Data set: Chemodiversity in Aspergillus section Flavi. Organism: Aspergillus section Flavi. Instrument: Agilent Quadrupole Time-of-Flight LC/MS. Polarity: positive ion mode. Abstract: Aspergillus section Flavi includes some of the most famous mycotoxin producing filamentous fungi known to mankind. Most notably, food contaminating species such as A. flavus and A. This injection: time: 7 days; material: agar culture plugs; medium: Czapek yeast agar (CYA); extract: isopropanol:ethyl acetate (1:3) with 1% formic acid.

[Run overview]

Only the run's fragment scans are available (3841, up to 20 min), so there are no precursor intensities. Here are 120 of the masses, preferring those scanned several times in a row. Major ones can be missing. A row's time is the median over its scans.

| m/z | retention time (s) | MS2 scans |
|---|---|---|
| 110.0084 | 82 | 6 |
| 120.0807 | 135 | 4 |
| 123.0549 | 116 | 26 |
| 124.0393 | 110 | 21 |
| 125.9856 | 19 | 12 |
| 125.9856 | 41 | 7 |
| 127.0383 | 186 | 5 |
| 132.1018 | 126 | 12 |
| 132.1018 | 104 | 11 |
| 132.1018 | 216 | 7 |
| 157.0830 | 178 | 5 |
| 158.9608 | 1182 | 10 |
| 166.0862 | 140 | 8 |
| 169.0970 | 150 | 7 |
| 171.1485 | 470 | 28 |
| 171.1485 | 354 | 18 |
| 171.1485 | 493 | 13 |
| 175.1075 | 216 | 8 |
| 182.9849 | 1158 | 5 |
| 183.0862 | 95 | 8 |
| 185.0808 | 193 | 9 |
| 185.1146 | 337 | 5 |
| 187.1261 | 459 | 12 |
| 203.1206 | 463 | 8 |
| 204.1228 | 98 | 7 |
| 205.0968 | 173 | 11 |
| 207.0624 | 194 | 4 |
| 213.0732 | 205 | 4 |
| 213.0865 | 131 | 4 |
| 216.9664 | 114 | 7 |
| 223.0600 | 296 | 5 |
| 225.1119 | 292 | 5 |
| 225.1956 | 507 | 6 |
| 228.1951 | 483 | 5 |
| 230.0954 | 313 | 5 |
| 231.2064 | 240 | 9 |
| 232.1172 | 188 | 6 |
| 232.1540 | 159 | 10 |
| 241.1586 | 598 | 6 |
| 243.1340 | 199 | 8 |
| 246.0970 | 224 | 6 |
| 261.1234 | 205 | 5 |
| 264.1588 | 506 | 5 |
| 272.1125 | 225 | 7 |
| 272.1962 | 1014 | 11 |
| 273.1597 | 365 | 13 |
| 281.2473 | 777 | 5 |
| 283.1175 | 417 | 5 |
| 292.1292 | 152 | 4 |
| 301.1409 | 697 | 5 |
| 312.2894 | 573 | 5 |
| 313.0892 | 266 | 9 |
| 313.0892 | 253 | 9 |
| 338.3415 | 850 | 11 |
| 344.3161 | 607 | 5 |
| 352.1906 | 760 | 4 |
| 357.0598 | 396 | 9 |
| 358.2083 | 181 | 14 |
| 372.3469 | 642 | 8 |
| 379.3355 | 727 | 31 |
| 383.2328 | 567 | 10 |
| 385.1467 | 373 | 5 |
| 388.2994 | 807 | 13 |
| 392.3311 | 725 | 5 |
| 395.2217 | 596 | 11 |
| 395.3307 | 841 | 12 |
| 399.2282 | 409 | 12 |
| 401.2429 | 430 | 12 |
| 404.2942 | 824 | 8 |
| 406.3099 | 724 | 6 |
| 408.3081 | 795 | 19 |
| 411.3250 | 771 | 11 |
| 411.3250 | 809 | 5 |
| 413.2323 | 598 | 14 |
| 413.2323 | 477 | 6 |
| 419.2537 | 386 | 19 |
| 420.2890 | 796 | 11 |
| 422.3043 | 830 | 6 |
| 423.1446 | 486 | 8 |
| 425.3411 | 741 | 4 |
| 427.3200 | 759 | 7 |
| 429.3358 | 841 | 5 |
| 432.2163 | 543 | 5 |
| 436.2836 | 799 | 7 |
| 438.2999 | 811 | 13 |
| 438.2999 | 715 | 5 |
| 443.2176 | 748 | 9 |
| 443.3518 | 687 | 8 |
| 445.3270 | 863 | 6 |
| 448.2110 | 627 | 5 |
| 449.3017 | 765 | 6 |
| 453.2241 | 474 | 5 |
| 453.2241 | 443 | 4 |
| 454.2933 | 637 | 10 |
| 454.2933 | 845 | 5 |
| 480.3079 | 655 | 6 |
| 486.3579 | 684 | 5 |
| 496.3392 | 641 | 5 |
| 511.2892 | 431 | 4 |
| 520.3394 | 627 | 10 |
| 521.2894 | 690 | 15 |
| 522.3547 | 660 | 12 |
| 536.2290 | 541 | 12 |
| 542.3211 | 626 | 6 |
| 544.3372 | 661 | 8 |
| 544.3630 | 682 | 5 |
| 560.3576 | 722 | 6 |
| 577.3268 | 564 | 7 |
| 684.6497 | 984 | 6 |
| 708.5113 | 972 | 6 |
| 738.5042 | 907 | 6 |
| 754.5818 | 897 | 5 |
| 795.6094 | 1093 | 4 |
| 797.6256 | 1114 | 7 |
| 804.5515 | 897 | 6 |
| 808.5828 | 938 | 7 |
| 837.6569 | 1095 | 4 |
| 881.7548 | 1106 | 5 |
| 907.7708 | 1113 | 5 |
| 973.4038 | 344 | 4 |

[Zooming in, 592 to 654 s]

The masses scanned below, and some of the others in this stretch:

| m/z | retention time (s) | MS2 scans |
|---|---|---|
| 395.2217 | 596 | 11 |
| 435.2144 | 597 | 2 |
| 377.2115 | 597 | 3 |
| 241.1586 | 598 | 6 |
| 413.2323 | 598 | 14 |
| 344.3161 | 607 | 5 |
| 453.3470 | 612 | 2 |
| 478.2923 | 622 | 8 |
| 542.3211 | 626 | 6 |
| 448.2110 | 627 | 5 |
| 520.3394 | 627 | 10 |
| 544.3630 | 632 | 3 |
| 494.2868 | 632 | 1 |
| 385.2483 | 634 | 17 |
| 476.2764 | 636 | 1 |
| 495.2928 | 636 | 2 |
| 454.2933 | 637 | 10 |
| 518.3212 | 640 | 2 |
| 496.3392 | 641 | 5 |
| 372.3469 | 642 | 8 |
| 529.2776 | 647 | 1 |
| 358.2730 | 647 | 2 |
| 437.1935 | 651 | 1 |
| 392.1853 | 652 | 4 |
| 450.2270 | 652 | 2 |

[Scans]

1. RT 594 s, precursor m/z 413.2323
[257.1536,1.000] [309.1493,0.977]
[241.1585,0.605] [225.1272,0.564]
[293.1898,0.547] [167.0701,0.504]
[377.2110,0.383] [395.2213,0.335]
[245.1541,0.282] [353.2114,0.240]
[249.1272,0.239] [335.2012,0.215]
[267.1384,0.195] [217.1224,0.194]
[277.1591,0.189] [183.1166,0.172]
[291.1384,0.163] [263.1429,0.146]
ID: Ion C25H33O5+, likely [M+H]+ of C25H32O5; structure open. (p = 0.80).
Peak assignments:
  167.0701: C9H11O3+
  183.1166: C14H15+
  217.1224: C14H17O2+ loss of C11H16O3
  225.1272: C16H17O+ loss of C9H16O4
  241.1585: C17H21O+ loss of C8H12O4
  245.1541: C16H21O2+ loss of C9H12O3
  249.1272: C18H17O+ loss of C7H16O4
  257.1536: C17H21O2+ loss of C8H12O3
  263.1429: C19H19O+ loss of C6H14O4
  267.1384: C18H19O2+ loss of C7H14O3
  277.1591: C20H21O+ loss of C5H12O4
  293.1898: C21H25O+ loss of C4H8O4
  335.2012: C23H27O2+ loss of C2H6O3
  353.2114: C23H29O3+ loss of C2H4O2
  377.2110: C25H29O3+ loss of 2 H2O
  395.2213: C25H31O4+ loss of H2O

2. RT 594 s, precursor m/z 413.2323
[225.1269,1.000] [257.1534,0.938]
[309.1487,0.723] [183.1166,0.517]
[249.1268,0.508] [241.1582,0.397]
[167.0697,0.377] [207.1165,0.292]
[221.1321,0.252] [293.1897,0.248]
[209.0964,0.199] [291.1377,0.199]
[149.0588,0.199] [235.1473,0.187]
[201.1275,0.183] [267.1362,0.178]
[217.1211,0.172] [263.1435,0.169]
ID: Ion C25H33O5+, likely [M+H]+ of C25H32O5; structure open. (p = 0.79).
Peak assignments:
  149.0588: C9H9O2+
  167.0697: C9H11O3+
  183.1166: C14H15+
  201.1275: C14H17O+
  207.1165: C16H15+
  209.0964: C15H13O+
  217.1211: C14H17O2+ loss of C11H16O3
  221.1321: C17H17+ loss of C8H16O5
  225.1269: C16H17O+ loss of C9H16O4
  235.1473: C18H19+ loss of C7H14O5
  241.1582: C17H21O+ loss of C8H12O4
  249.1268: C18H17O+ loss of C7H16O4
  257.1534: C17H21O2+ loss of C8H12O3
  263.1435: C19H19O+ loss of C6H14O4
  293.1897: C21H25O+ loss of C4H8O4
  309.1487: C20H21O3+ loss of C5H12O2

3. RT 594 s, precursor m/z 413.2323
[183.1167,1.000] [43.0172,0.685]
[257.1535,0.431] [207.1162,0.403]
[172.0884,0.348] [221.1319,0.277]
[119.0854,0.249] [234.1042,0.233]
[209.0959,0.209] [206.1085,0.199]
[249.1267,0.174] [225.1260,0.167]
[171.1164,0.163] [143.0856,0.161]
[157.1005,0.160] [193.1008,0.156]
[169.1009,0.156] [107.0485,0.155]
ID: Best ion formula, uncertain: C25H33O5+. (p = 0.53).
Peak assignments:
  43.0172: C2H3O+
  107.0485: C7H7O+
  119.0854: C9H11+
  143.0856: C11H11+
  157.1005: C12H13+
  169.1009: C13H13+
  171.1164: C13H15+
  172.0884: C12H12O+•
  183.1167: C14H15+
  193.1008: C15H13+
  206.1085: C16H14+•
  207.1162: C16H15+
  209.0959: C15H13O+
  221.1319: C17H17+ loss of C8H16O5
  234.1042: C17H14O+•
  249.1267: C18H17O+ loss of C7H16O4
  257.1535: C17H21O2+ loss of C8H12O3

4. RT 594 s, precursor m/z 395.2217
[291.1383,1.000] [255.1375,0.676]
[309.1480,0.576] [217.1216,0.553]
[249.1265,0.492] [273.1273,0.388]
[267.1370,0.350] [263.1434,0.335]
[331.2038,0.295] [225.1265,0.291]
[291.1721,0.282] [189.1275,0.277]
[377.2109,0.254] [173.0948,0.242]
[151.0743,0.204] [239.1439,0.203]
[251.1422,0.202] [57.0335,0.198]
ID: Elutes with scan 1, and the two masses fit one molecule, C25H32O5, as [M+H]+ there and [M+H-H2O]+ here. So this ion is probably C25H31O4+.
Peak assignments:
  57.0335: C3H5O+
  151.0743: C9H11O2+
  173.0948: C12H13O+
  189.1275: C13H17O+
  217.1216: C14H17O2+ loss of C11H14O2
  225.1265: C16H17O+ loss of C9H14O3
  249.1265: C18H17O+ loss of C7H14O3
  251.1422: C18H19O+ loss of C7H12O3
  255.1375: C17H19O2+ loss of C8H12O2
  263.1434: C19H19O+ loss of C6H12O3
  267.1370: C18H19O2+ loss of C7H12O2
  291.1383: C20H19O2+ loss of C5H12O2
  309.1480: C20H21O3+ loss of C5H10O
  331.2038: C24H27O+ loss of CH2O2 + H2O
  377.2109: C25H29O3+ loss of H2O

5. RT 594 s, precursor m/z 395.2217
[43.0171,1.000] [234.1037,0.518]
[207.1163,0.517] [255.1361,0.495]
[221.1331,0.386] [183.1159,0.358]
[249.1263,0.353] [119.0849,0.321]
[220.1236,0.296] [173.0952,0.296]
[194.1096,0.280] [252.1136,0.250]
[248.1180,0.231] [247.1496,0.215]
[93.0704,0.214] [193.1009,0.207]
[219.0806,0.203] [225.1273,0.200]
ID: Appears at about the same time as scan 1, and together they fit one molecule, C25H32O5, as [M+H]+ there and [M+H-H2O]+ here. That would make the ion C25H31O4+.
Peak assignments:
  43.0171: C2H3O+
  93.0704: C7H9+
  119.0849: C9H11+
  173.0952: C12H13O+
  183.1159: C14H15+
  193.1009: C15H13+
  194.1096: C15H14+•
  207.1163: C16H15+ loss of C9H16O4
  219.0806: C16H11O+ loss of C9H20O3
  220.1236: C17H16+•
  225.1273: C16H17O+ loss of C9H14O3
  234.1037: C17H14O+•
  249.1263: C18H17O+ loss of C7H14O3
  252.1136: C17H16O2+•

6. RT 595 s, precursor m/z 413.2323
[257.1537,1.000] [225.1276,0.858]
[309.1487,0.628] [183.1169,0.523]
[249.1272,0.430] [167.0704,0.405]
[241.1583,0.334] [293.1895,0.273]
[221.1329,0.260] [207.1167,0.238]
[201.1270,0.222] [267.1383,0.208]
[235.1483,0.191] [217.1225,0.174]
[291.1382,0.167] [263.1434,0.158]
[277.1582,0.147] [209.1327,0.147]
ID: Ion C25H33O5+, likely [M+H]+ of C25H32O5; structure open. (p = 0.79).
Peak assignments:
  167.0704: C9H11O3+
  183.1169: C14H15+
  201.1270: C14H17O+
  207.1167: C16H15+
  209.1327: C16H17+
  217.1225: C14H17O2+ loss of C11H16O3
  221.1329: C17H17+ loss of C8H16O5
  225.1276: C16H17O+ loss of C9H16O4
  235.1483: C18H19+ loss of C7H14O5
  241.1583: C17H21O+ loss of C8H12O4
  249.1272: C18H17O+ loss of C7H16O4
  257.1537: C17H21O2+ loss of C8H12O3
  263.1434: C19H19O+ loss of C6H14O4
  267.1383: C18H19O2+ loss of C7H14O3
  277.1582: C20H21O+ loss of C5H12O4
  293.1895: C21H25O+ loss of C4H8O4
  309.1487: C20H21O3+ loss of C5H12O2

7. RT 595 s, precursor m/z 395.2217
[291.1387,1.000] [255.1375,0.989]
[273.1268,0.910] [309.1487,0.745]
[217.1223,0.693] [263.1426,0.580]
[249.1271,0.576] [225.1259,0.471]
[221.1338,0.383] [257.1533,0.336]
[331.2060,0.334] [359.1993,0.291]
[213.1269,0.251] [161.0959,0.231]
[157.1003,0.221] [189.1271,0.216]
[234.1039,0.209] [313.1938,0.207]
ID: Comes out with scan 1, and the two masses fit one molecule, C25H32O5, as [M+H]+ there and [M+H-H2O]+ here. That would make the ion C25H31O4+.
Peak assignments:
  157.1003: C12H13+
  161.0959: C11H13O+
  189.1271: C13H17O+
  213.1269: C15H17O+ loss of C10H14O3
  217.1223: C14H17O2+ loss of C11H14O2
  234.1039: C17H14O+•
  249.1271: C18H17O+ loss of C7H14O3
  255.1375: C17H19O2+ loss of C8H12O2
  257.1533: C17H21O2+ loss of C8H10O2
  263.1426: C19H19O+ loss of C6H12O3
  309.1487: C20H21O3+ loss of C5H10O
  313.1938: C24H25+
  331.2060: C24H27O+ loss of CH2O2 + H2O
  359.1993: C25H27O2+ loss of 2 H2O
Ranked candidates for C25H30O4 [M+H]+:
  0.46 Curvulaide A, CC(=O)Cc1c(C)cc2c(c1C=C(C)C=C(C)C=CC(=O)O)C(C)C(=O)C(C)C2
  0.54 something else

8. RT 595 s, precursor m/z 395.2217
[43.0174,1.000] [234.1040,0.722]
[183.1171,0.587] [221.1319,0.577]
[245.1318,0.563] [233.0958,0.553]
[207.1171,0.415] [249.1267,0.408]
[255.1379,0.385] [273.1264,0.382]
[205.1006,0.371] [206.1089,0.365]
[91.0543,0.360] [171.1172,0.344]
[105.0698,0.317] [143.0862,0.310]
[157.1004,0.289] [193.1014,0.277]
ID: Appears at about the same time as scan 1, and together they fit one molecule, C25H32O5, as [M+H]+ there and [M+H-H2O]+ here. So this ion is probably C25H31O4+.
Peak assignments:
  43.0174: C2H3O+
  91.0543: C7H7+
  105.0698: C8H9+
  143.0862: C11H11+
  157.1004: C12H13+
  171.1172: C13H15+
  183.1171: C14H15+
  193.1014: C15H13+
  205.1006: C16H13+ loss of C9H18O4
  206.1089: C16H14+•
  207.1171: C16H15+ loss of C9H16O4
  221.1319: C17H17+ loss of C8H14O4
  233.0958: C17H13O+ loss of C8H18O3
  234.1040: C17H14O+•
  245.1318: C19H17+ loss of C6H14O4
  249.1267: C18H17O+ loss of C7H14O3
  255.1379: C17H19O2+ loss of C8H12O2

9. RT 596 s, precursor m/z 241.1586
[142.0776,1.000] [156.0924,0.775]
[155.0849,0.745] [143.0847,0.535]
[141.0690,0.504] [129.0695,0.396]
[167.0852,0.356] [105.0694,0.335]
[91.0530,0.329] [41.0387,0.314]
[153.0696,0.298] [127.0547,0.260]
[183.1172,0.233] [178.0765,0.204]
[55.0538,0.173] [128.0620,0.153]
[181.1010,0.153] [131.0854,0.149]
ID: Best ion formula, uncertain: C17H21O+. (p = 0.83).
Peak assignments:
  41.0387: C3H5+
  55.0538: C4H7+ loss of C13H14O
  105.0694: C8H9+ loss of C9H12O
  127.0547: C10H7+ loss of C7H14O
  128.0620: C10H8+•
  129.0695: C10H9+ loss of C7H12O
  131.0854: C10H11+ loss of C7H10O
  141.0690: C11H9+ loss of C6H12O
  142.0776: C11H10+•
  143.0847: C11H11+ loss of C6H10O
  153.0696: C12H9+ loss of C5H12O
  155.0849: C12H11+ loss of C5H10O
  156.0924: C12H12+•
  167.0852: C13H11+ loss of C4H10O
  181.1010: C14H13+ loss of C3H8O
  183.1172: C14H15+ loss of C3H6O

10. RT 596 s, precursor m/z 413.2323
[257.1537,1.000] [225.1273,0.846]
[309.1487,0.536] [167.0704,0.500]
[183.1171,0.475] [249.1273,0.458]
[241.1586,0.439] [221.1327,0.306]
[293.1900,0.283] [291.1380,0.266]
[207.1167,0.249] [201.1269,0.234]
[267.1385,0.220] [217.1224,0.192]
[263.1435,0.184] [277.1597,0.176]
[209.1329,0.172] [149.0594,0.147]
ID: Ion C25H33O5+, likely [M+H]+ of C25H32O5; structure open. (p = 0.79).
Peak assignments:
  149.0594: C9H9O2+
  167.0704: C9H11O3+
  183.1171: C14H15+
  201.1269: C14H17O+
  207.1167: C16H15+
  209.1329: C16H17+
  217.1224: C14H17O2+ loss of C11H16O3
  221.1327: C17H17+ loss of C8H16O5
  225.1273: C16H17O+ loss of C9H16O4
  241.1586: C17H21O+ loss of C8H12O4
  249.1273: C18H17O+ loss of C7H16O4
  257.1537: C17H21O2+ loss of C8H12O3
  263.1435: C19H19O+ loss of C6H14O4
  267.1385: C18H19O2+ loss of C7H14O3
  293.1900: C21H25O+ loss of C4H8O4
  309.1487: C20H21O3+ loss of C5H12O2

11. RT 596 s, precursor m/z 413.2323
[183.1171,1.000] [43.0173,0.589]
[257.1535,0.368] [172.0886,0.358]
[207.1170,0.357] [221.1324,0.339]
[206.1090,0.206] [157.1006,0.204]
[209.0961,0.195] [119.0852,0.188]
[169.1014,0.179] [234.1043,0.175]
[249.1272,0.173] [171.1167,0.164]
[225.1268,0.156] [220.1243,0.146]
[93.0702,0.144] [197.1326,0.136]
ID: Best ion formula, uncertain: C25H33O5+. (p = 0.53).
Peak assignments:
  43.0173: C2H3O+
  93.0702: C7H9+
  119.0852: C9H11+
  157.1006: C12H13+
  169.1014: C13H13+
  171.1167: C13H15+
  172.0886: C12H12O+•
  183.1171: C14H15+
  197.1326: C15H17+
  206.1090: C16H14+•
  207.1170: C16H15+
  209.0961: C15H13O+
  220.1243: C17H16+•
  221.1324: C17H17+ loss of C8H16O5
  225.1268: C16H17O+ loss of C9H16O4
  234.1043: C17H14O+•
  249.1272: C18H17O+ loss of C7H16O4
  257.1535: C17H21O2+ loss of C8H12O3

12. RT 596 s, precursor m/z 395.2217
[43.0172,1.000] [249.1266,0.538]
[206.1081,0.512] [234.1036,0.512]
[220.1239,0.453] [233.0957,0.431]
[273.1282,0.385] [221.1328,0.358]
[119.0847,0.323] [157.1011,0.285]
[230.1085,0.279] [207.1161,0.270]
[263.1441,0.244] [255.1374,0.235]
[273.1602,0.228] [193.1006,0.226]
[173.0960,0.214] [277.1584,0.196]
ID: Comes out with scan 1, and the two masses fit one molecule, C25H32O5, as [M+H]+ there and [M+H-H2O]+ here. That would make the ion C25H31O4+.
Peak assignments:
  43.0172: C2H3O+
  119.0847: C9H11+
  157.1011: C12H13+
  173.0960: C12H13O+
  193.1006: C15H13+
  206.1081: C16H14+•
  207.1161: C16H15+ loss of C9H16O4
  220.1239: C17H16+•
  221.1328: C17H17+ loss of C8H14O4
  230.1085: C18H14+•
  233.0957: C17H13O+ loss of C8H18O3
  234.1036: C17H14O+•
  249.1266: C18H17O+ loss of C7H14O3
  255.1374: C17H19O2+ loss of C8H12O2
  277.1584: C20H21O+ loss of C5H10O3

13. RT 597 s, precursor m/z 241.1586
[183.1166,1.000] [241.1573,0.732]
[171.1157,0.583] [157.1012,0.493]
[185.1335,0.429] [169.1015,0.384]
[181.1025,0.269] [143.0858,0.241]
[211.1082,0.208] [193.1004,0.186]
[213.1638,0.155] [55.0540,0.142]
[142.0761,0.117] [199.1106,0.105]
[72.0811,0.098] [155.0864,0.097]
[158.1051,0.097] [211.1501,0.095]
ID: Best ion formula, uncertain: C17H21O+. (p = 0.83).
Peak assignments:
  55.0540: C4H7+ loss of C13H14O
  143.0858: C11H11+ loss of C6H10O
  157.1012: C12H13+ loss of C5H8O
  169.1015: C13H13+ loss of C4H8O
  171.1157: C13H15+ loss of C4H6O
  183.1166: C14H15+ loss of C3H6O
  193.1004: C15H13+
  199.1106: C14H15O+ loss of C3H6
  213.1638: C16H21+ loss of CO
  241.1573: C17H21O+ precursor

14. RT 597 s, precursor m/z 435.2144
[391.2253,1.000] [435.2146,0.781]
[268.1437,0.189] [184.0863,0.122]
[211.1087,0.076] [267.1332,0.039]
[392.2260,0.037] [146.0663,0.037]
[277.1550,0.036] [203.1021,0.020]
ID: Comes out with scan 1, and together they fit one molecule, C25H32O5, as [M+H]+ there and [M+Na]+ here. So this ion is probably C25H32NaO5+.
Peak assignments:
  184.0863: C11H13NaO+•
  211.1087: C13H16NaO+
  268.1437: C16H21NaO2+•
  391.2253: C24H32NaO3+ loss of CO2
  435.2146: C25H32NaO5+ precursor

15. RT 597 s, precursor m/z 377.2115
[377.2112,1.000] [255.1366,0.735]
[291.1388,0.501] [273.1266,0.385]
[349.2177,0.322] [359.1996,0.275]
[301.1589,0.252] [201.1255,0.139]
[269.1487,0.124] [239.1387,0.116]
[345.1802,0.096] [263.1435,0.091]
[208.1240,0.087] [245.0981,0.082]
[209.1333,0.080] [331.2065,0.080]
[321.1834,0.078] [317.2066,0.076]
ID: Appears at about the same time as scan 1, and together they fit one molecule, C25H32O5, as [M+H]+ there and [M+H-2H2O]+ here. That would make the ion C25H29O3+.
Peak assignments:
  208.1240: C16H16+•
  255.1366: C17H19O2+ loss of C8H10O
  263.1435: C19H19O+ loss of C6H10O2
  273.1266: C20H17O+ loss of C5H12O2
  301.1589: C22H21O+ loss of C3H8O2
  321.1834: C22H25O2+ loss of C3H4O
  359.1996: C25H27O2+ loss of H2O
  377.2112: C25H29O3+ precursor

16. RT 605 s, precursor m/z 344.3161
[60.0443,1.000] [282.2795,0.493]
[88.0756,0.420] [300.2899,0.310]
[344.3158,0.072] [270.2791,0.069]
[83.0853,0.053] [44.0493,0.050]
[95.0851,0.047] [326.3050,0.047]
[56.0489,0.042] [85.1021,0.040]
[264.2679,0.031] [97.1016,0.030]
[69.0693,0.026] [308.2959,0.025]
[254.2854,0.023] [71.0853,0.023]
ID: Composition C20H42NO3+; not identified further. (p = 0.98).
Peak assignments:
  44.0493: C2H6N+
  56.0489: C3H6N+
  60.0443: C2H6NO+
  83.0853: C6H11+
  88.0756: C4H10NO+
  95.0851: C7H11+
  270.2791: C17H36NO+ loss of C3H6O2
  282.2795: C18H36NO+ loss of C2H6O2
  300.2899: C18H38NO2+ loss of C2H4O
  326.3050: C20H40NO2+ loss of H2O
  344.3158: C20H42NO3+ precursor
Ranked candidates for C20H41NO3 [M+H]+:
  0.39 4-(hydroxymethyl)-2-methyl-6-tetradecyl-1,3-oxazinan-5-ol, CCCCCCCCCCCCCCC1OC(C)NC(CO)C1O
  0.61 something else

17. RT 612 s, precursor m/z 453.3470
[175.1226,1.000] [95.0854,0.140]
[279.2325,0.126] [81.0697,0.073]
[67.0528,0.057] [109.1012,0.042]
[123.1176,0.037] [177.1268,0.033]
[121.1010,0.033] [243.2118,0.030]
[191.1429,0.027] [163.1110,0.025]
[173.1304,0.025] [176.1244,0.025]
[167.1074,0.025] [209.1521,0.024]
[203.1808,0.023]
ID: Best ion formula, uncertain: C29H45N2O2+. (p = 0.82).
Peak assignments:
  81.0697: C6H9+
  95.0854: C7H11+
  109.1012: C8H13+
  175.1226: C11H15N2+
  279.2325: C18H31O2+ loss of C11H14N2

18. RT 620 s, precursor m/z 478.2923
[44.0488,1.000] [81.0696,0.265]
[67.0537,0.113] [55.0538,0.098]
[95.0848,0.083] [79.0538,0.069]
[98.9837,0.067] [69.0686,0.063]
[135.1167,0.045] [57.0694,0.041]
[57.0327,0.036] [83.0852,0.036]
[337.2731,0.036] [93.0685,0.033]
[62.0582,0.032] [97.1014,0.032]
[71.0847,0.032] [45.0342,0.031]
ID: Ion C23H45NO7P+, likely [M+H]+ of C23H44NO7P; structure open. (p = 0.96). Class: Glycerophospholipids.
Peak assignments:
  44.0488: C2H6N+
  55.0538: C4H7+
  57.0694: C4H9+
  67.0537: C5H7+
  79.0538: C6H7+
  81.0696: C6H9+
  95.0848: C7H11+
  98.9837: H4O4P+
  135.1167: C10H15+

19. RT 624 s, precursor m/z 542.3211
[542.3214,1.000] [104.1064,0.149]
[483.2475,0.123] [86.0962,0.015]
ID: Best ion formula, uncertain: C26H50NNaO7P+. (p = 0.64). Class: Glycerophospholipids.
Peak assignments:
  86.0962: C5H12N+
  104.1064: C5H14NO+
  483.2475: C23H41NaO7P+ loss of C3H9N
  542.3214: C26H50NNaO7P+ precursor

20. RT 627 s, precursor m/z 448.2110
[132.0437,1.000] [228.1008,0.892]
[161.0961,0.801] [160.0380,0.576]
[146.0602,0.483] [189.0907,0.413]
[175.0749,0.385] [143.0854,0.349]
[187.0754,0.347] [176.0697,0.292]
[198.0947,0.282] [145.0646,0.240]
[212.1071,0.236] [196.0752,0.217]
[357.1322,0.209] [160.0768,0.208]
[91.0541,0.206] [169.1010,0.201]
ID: Best ion formula, uncertain: C27H30NO5+. This scan alone may not settle the call. (p = 0.81).
Peak assignments:
  91.0541: C7H7+
  132.0437: C8H6NO+
  143.0854: C11H11+
  145.0646: C10H9O+
  146.0602: C9H8NO+
  161.0961: C11H13O+
  169.1010: C13H13+
  175.0749: C11H11O2+
  176.0697: C10H10NO2+
  187.0754: C12H11O2+
  189.0907: C12H13O2+
  196.0752: C13H10NO+
  212.1071: C14H14NO+
  228.1008: C14H14NO2+

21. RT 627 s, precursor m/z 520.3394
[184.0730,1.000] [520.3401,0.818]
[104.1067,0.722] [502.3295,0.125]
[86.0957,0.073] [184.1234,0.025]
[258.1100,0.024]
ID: Fragments are those of a lysophosphatidylcholine. Mass fits LPC 18:2, C26H50NO7P, as [M+H]+.
Peak assignments:
  86.0957: C5H12N+
  104.1067: C5H14NO+
  184.0730: C5H15NO4P+
  502.3295: C26H49NO6P+ loss of H2O
  520.3401: C26H51NO7P+ precursor

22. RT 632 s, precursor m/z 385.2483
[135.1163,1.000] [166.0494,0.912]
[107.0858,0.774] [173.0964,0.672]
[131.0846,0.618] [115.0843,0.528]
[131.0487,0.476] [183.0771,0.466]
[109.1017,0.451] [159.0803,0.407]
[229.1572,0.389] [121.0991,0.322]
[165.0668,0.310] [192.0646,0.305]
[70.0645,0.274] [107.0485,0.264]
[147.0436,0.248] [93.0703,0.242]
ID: Best ion formula, uncertain: C23H33N2O3+. (p = 0.74).
Peak assignments:
  70.0645: C4H8N+
  93.0703: C7H9+
  107.0485: C7H7O+
  107.0858: C8H11+
  109.1017: C8H13+
  131.0487: C9H7O+
  131.0846: C10H11+
  135.1163: C10H15+
  147.0436: C9H7O2+
  159.0803: C11H11O+
  166.0494: C8H8NO3+
  173.0964: C12H13O+
  192.0646: C10H10NO3+ loss of C13H23N

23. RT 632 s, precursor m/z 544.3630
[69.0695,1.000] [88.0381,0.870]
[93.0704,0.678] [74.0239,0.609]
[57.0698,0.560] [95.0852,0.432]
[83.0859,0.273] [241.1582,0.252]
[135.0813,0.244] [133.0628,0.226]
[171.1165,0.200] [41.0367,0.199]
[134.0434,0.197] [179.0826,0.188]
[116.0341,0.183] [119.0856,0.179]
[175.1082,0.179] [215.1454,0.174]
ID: Best ion formula, uncertain: C32H50NO6+. (p = 0.65).
Peak assignments:
  57.0698: C4H9+
  69.0695: C5H9+
  74.0239: C2H4NO2+
  83.0859: C6H11+
  93.0704: C7H9+
  95.0852: C7H11+
  116.0341: C4H6NO3+
  119.0856: C9H11+
  171.1165: C13H15+
  241.1582: C17H21O+

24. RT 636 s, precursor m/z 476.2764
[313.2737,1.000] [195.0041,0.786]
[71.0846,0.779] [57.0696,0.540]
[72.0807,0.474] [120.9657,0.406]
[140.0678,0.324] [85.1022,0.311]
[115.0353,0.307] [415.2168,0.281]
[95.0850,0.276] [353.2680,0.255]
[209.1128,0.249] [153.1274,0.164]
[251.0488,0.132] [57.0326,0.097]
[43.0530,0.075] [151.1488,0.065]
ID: A weak lead: LPE 16:0, C21H44NO7P, [M+Na]+. This scan alone may not settle the call. (p = 0.53).
Peak assignments:
  57.0326: C3H5O+
  57.0696: C4H9+
  71.0846: C5H11+
  72.0807: C4H10N+
  95.0850: C7H11+
  140.0678: C5H11NNaO2+
  151.1488: C11H19+
  153.1274: C10H17O+
  313.2737: C19H37O3+ loss of C2H7NNaO4P

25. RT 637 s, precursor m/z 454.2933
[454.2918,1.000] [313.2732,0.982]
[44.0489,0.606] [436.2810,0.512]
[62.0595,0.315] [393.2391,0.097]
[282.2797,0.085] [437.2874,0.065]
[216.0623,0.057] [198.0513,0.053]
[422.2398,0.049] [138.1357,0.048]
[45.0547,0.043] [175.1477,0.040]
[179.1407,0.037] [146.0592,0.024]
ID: Comes out with scan 24, and together they fit one molecule, C21H44NO7P, as [M+Na]+ there and [M+H]+ here. lysophosphatidylethanolamine; LPE 16:0; C21H44NO7P; [M+H]+.
Peak assignments:
  44.0489: C2H6N+
  62.0595: C2H8NO+
  175.1477: C13H19+
  198.0513: C5H13NO5P+
  216.0623: C5H15NO6P+
  282.2797: C18H36NO+ loss of C3H9O6P
  313.2732: C19H37O3+ loss of C2H8NO4P
  393.2391: C19H38O6P+ loss of C2H7NO
  436.2810: C21H43NO6P+ loss of H2O
  454.2918: C21H45NO7P+ precursor

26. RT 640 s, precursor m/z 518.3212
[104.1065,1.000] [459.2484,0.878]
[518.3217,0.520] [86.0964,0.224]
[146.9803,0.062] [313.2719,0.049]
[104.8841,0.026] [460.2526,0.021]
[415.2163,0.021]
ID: LPC 16:0, C24H50NO7P, [M+Na]+ (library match). Branching and the place of the chain on the backbone are not determined.
Peak assignments:
  86.0964: C5H12N+
  104.1065: C5H14NO+
  313.2719: C19H37O3+
  459.2484: C21H41NaO7P+ loss of C3H9N
  518.3217: C24H50NNaO7P+ precursor

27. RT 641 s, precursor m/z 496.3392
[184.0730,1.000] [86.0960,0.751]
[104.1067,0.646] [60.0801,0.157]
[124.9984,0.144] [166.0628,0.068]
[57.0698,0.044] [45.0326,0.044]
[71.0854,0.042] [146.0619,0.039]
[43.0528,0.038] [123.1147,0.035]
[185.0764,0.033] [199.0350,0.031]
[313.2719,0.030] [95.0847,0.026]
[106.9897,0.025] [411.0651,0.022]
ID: Elutes with scan 26, and together they fit one molecule, C24H50NO7P, as [M+Na]+ there and [M+H]+ here. LPC 16:0, C24H50NO7P, [M+H]+; lysophosphatidylcholine by its class-specific fragments. The spectrum gives chain length, not branching or attachment site.
Peak assignments:
  45.0326: C2H5O+
  57.0698: C4H9+
  60.0801: C3H10N+
  71.0854: C5H11+
  86.0960: C5H12N+
  104.1067: C5H14NO+
  166.0628: C5H13NO3P+
  184.0730: C5H15NO4P+

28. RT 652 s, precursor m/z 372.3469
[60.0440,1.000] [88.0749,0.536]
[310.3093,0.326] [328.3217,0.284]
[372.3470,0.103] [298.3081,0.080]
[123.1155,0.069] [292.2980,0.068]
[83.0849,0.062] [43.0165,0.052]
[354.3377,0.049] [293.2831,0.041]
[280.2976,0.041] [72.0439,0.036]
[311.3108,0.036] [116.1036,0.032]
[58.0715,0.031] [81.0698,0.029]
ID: Best ion formula, uncertain: C22H46NO3+. (p = 0.75).
Peak assignments:
  60.0440: C2H6NO+
  83.0849: C6H11+
  88.0749: C4H10NO+
  293.2831: C20H37O+
  310.3093: C20H40NO+ loss of C2H6O2
  328.3217: C20H42NO2+ loss of C2H4O
  372.3470: C22H46NO3+ precursor

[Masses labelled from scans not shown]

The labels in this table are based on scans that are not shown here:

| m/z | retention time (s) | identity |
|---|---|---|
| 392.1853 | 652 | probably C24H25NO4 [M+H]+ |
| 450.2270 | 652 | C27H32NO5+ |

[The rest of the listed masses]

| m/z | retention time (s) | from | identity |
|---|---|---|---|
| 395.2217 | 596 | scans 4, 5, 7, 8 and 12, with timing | probably [M+H-H2O]+ of the molecule that gives 413.2323 (C25H32O5) |
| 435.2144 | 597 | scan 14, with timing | probably [M+Na]+ of the molecule that gives 413.2323 (C25H32O5) |
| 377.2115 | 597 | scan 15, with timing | probably [M+H-2H2O]+ of the molecule that gives 413.2323 (C25H32O5) |
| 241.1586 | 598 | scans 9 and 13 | tentatively C17H21O+ |
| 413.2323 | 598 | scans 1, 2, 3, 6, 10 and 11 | probably C25H32O5 [M+H]+ |
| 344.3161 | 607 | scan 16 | C20H42NO3+ |
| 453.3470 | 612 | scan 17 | tentatively C29H45N2O2+ |
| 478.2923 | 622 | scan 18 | probably C23H44NO7P [M+H]+ |
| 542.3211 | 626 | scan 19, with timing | probably [M+Na]+ of the molecule that gives 520.3394 (LPC 18:2) |
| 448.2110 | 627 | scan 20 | tentatively C27H30NO5+ |
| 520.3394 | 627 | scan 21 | LPC 18:2, C26H50NO7P [M+H]+ |
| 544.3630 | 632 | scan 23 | tentatively C32H50NO6+ |
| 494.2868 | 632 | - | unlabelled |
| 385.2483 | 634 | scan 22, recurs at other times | tentatively C23H33N2O3+ (perhaps background, or a peak's tail) |
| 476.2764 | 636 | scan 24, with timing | probably [M+Na]+ of the molecule that gives 454.2933 (LPE 16:0) |
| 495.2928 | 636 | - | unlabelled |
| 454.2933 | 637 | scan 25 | LPE 16:0, C21H44NO7P [M+H]+ |
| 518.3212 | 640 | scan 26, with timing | probably [M+Na]+ of the molecule that gives 496.3392 (LPC 16:0) |
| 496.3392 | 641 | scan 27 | LPC 16:0, C24H50NO7P [M+H]+ |
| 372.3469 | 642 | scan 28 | tentatively C22H46NO3+ |
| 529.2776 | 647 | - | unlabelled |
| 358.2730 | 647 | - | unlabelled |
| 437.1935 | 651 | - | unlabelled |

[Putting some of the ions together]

- At 598 s, 4 masses probably come from one molecule, C25H32O5: 413.2323 [M+H]+, 435.2144 [M+Na]+, 395.2217 [M+H-H2O]+ and 377.2115 [M+H-2H2O]+.
- At 627 s, 2 masses probably come from one molecule, LPC 18:2 (C26H50NO7P): 520.3394 [M+H]+ and 542.3211 [M+Na]+.
- At 637 s, 2 masses probably come from one molecule, LPE 16:0 (C21H44NO7P): 454.2933 [M+H]+ and 476.2764 [M+Na]+.
- At 641 s, 2 masses probably come from one molecule, LPC 16:0 (C24H50NO7P): 496.3392 [M+H]+ and 518.3212 [M+Na]+.